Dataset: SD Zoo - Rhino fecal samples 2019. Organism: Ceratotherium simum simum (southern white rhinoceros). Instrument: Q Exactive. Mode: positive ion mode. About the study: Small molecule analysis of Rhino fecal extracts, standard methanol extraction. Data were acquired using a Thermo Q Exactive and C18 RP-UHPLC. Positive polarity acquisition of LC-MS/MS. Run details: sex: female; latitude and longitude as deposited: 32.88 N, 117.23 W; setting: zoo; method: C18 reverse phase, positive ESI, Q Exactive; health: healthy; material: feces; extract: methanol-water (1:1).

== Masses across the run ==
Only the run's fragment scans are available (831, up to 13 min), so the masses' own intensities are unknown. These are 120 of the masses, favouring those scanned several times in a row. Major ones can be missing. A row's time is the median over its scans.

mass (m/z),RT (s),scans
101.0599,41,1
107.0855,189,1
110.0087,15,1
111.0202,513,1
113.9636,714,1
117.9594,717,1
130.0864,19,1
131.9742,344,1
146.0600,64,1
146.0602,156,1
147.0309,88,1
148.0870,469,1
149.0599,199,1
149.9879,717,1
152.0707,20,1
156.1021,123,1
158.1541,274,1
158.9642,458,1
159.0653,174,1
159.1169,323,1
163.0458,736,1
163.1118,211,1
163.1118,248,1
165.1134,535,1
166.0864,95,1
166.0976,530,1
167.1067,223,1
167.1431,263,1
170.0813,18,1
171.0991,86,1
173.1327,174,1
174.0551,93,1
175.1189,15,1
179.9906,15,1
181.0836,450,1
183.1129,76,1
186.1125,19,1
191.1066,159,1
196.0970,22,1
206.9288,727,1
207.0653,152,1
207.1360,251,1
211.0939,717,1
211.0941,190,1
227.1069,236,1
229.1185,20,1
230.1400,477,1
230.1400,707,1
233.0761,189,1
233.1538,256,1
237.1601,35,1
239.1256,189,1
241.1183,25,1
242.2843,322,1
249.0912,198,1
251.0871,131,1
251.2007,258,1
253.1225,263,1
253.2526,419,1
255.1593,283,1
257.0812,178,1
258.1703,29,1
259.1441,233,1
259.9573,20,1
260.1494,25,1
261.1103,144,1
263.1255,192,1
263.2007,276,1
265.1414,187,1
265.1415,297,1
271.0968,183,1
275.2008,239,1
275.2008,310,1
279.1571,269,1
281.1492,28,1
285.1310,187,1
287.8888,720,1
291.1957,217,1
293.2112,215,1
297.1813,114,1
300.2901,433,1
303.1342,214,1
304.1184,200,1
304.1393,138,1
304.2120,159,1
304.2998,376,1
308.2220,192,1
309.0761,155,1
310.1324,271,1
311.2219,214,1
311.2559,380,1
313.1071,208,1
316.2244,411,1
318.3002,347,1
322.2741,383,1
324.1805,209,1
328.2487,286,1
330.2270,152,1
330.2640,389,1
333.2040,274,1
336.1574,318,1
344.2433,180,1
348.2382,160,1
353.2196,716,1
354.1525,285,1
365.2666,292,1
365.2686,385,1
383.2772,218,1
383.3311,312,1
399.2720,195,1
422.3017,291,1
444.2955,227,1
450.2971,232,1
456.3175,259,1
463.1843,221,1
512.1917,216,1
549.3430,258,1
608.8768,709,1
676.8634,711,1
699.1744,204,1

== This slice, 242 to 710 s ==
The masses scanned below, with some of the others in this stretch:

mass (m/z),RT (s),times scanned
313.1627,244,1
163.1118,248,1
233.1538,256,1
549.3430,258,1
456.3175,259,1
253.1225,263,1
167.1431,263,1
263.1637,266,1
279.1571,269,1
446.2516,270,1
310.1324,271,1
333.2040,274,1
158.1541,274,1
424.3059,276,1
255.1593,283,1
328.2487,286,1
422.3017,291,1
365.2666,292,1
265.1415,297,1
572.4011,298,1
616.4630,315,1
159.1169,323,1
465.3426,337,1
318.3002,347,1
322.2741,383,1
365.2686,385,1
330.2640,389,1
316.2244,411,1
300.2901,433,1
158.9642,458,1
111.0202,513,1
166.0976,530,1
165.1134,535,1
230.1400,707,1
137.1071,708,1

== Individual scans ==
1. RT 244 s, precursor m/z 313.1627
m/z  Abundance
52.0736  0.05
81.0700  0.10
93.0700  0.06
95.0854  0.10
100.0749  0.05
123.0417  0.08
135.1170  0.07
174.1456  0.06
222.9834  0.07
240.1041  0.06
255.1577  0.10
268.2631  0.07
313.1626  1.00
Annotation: Ion formula probably C14H26NaO6+. Another ion of the same compound would help confirm this. Estimated probability 0.57.
Assigned peaks:
  81.0700 C6H9+
  93.0700 C7H9+
  95.0854 C7H11+
  123.0417 C5H8NaO2+
  135.1170 C10H15+
  255.1577 C12H24NaO4+
  313.1626 C14H26NaO6+ (precursor)

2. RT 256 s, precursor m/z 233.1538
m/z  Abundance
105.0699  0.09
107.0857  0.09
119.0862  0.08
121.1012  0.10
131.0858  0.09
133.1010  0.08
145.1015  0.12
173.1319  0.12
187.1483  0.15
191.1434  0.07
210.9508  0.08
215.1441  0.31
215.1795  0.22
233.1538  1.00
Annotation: The ion is C15H21O2+. Estimated probability 0.99.
Assigned peaks:
  105.0699 C8H9+
  107.0857 C8H11+
  119.0862 C9H11+
  121.1012 C9H13+
  131.0858 C10H11+
  133.1010 C10H13+
  145.1015 C11H13+
  173.1319 C13H17+
  187.1483 C14H19+
  191.1434 C13H19O+
  215.1441 C15H19O+
  233.1538 C15H21O2+ (precursor)

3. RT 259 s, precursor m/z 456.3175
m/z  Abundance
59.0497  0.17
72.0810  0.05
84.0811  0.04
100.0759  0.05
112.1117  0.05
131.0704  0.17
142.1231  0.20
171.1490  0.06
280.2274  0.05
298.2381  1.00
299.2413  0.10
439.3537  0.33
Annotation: The ion is C21H46NO9+. This scan alone may not settle the call.

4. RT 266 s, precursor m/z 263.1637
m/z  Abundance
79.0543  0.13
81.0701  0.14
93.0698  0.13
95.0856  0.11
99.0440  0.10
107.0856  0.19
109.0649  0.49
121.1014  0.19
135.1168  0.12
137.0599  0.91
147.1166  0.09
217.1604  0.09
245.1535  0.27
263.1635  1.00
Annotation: Ion formula probably C16H23O3+. Estimated probability 0.78.
Assigned peaks:
  79.0543 C6H7+
  81.0701 C6H9+
  93.0698 C7H9+
  95.0856 C7H11+
  99.0440 C5H7O2+
  107.0856 C8H11+
  109.0649 C7H9O+
  121.1014 C9H13+
  135.1168 C10H15+
  137.0599 C8H9O2+
  147.1166 C11H15+
  245.1535 C16H21O2+
  263.1635 C16H23O3+ (precursor)

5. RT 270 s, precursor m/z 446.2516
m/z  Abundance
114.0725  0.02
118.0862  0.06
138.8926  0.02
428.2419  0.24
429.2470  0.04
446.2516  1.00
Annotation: The ion is C23H37NNaO6+. Estimated probability 0.96.
Structure candidates for C23H37NO6 [M+Na]+, most likely first:
  0.14 CC(=CCCC(C)(O)CCCC1=CCN(CC(=O)O)C1=O)CCCC(C)CC(=O)O
  0.08 CC(=CCCC(C)(O)CCCC1=CC(=O)N(CC(=O)O)C1)CCCC(C)CC(=O)O
  0.78 none of these
Assigned peaks:
  118.0862 C5H12NO2+
  428.2419 C23H35NNaO5+
  446.2516 C23H37NNaO6+ (precursor)

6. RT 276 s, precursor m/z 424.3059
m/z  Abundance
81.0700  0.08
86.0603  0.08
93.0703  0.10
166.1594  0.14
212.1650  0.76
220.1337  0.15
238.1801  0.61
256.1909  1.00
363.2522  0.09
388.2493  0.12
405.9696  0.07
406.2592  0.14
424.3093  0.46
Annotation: Ion formula probably C24H42NO5+. Estimated probability 0.66.
Assigned peaks:
  81.0700 C6H9+
  86.0603 C4H8NO+
  93.0703 C7H9+
  166.1594 C11H20N+
  212.1650 C12H22NO2+
  220.1337 C13H18NO2+
  238.1801 C14H24NO2+
  256.1909 C14H26NO3+
  363.2522 C22H35O4+
  424.3093 C24H42NO5+ (precursor)

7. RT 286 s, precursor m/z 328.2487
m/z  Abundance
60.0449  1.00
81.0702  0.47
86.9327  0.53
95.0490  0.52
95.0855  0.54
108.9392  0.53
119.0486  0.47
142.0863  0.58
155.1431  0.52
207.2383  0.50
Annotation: Ion formula probably C18H34NO4+. Estimated probability 0.68.
Assigned peaks:
  60.0449 C2H6NO+
  81.0702 C6H9+
  95.0490 C6H7O+
  95.0855 C7H11+
  119.0486 C8H7O+
  142.0863 C7H12NO2+
  155.1431 C10H19O+

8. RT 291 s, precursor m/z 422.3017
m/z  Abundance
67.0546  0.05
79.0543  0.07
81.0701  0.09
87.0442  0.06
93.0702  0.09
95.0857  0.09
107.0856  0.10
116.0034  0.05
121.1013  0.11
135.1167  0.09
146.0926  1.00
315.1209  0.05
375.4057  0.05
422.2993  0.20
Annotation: C23H40N3O4+; most likely C23H39N3O4 as [M+H]+. No structure assigned. Estimated probability 0.70.
Assigned peaks:
  67.0546 C5H7+
  79.0543 C6H7+
  81.0701 C6H9+
  87.0442 C4H7O2+
  93.0702 C7H9+
  95.0857 C7H11+
  107.0856 C8H11+
  121.1013 C9H13+
  135.1167 C10H15+
  146.0926 C5H12N3O2+
  422.2993 C23H40N3O4+ (precursor)

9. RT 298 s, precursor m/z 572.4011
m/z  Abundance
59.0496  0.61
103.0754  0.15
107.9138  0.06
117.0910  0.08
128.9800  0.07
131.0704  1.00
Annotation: C27H58NO11+; most likely C27H54O11 as [M+NH4]+. No structure assigned. Estimated probability 0.99.
Structure candidates for C27H54O11 [M+NH4]+, most likely first:
  0.10 CC(O)COC(C)COC(C)COC(C)COC(C)COC(C)COC(C)COC(C)COC(C)C(=O)O (in silico)
  0.08 CC(O)COC(C)COC(C)COC(C)C(=O)OC(C)COC(C)COC(C)COC(C)COC(C)CO
  0.07 CC(O)COC(C)COC(C)COC(C)COC(C)COC(C)COC(C)COC(C)COCCC(=O)O
  0.75 none of these
Assigned peaks:
  59.0496 C3H7O+
  103.0754 C5H11O2+
  117.0910 C6H13O2+
  131.0704 C6H11O3+

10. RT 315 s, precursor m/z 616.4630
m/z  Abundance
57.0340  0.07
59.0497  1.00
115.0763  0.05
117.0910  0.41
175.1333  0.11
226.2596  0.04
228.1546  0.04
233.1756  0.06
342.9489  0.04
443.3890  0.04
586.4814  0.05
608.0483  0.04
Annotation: Likely PPG (10), CC(O)COC(C)COC(C)COC(C)COC(C)COC(C)COC(C)COC(C)COC(C)COC(C)CO (C30H62O11, [M+NH4]+). Estimated probability 0.80.
Structure candidates for C30H62O11 [M+NH4]+, most likely first:
  0.80 PPG (10), CC(O)COC(C)COC(C)COC(C)COC(C)COC(C)COC(C)COC(C)COC(C)COC(C)CO
  0.06 CC(O)COC(C)COC(C)COC(C)COC(C)COCC(C)OCC(C)OCC(C)OCC(C)OCC(C)O
  0.14 none of these
Assigned peaks:
  57.0340 C3H5O+
  59.0497 C3H7O+
  115.0763 C6H11O2+
  117.0910 C6H13O2+
  175.1333 C9H19O3+
  233.1756 C12H25O4+

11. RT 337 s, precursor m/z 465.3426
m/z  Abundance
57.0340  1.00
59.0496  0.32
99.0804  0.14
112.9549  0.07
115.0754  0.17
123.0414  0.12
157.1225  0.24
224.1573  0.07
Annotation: The ion is C24H49O8+. Estimated probability 0.99.
Assigned peaks:
  57.0340 C3H5O+
  59.0496 C3H7O+
  99.0804 C6H11O+
  115.0754 C6H11O2+
  157.1225 C9H17O2+

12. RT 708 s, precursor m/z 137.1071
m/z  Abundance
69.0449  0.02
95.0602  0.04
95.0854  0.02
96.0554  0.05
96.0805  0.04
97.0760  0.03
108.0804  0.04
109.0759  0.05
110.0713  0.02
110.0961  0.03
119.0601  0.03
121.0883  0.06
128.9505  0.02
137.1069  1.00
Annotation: Ion formula probably C8H13N2+. Estimated probability 0.57.
Assigned peaks:
  69.0449 C3H5N2+
  95.0602 C5H7N2+
  95.0854 C7H11+
  96.0805 C6H10N+
  97.0760 C5H9N2+
  108.0804 C7H10N+
  109.0759 C6H9N2+
  110.0961 C7H12N+
  121.0883 C8H11N+•
  137.1069 C8H13N2+ (precursor)

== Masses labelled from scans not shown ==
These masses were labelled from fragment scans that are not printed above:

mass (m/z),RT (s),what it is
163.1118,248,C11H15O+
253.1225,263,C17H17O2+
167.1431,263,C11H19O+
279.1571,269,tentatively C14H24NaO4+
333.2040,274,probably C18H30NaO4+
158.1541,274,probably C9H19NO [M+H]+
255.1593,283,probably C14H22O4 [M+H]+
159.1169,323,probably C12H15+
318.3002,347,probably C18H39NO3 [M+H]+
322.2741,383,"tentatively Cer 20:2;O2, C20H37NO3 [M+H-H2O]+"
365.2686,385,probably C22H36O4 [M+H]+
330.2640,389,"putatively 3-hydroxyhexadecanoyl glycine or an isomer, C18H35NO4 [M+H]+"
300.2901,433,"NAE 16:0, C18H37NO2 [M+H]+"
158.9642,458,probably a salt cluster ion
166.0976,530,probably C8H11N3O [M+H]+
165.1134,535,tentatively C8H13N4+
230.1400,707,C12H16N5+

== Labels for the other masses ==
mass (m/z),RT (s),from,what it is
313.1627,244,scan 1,tentatively C14H26NaO6+
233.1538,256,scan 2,C15H21O2+
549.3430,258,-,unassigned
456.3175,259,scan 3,probably C21H46NO9+
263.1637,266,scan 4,tentatively C16H23O3+
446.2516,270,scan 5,C23H37NNaO6+
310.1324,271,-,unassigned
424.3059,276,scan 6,tentatively C24H42NO5+
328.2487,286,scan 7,tentatively C18H34NO4+
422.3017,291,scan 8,probably C23H39N3O4 [M+H]+
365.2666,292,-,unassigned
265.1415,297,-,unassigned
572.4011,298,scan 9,probably C27H54O11 [M+NH4]+
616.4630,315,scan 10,"likely PPG (10), C30H62O11 [M+NH4]+, usually a lab contaminant"
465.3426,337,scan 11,C24H49O8+
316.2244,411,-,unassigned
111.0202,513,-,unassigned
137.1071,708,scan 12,tentatively C8H13N2+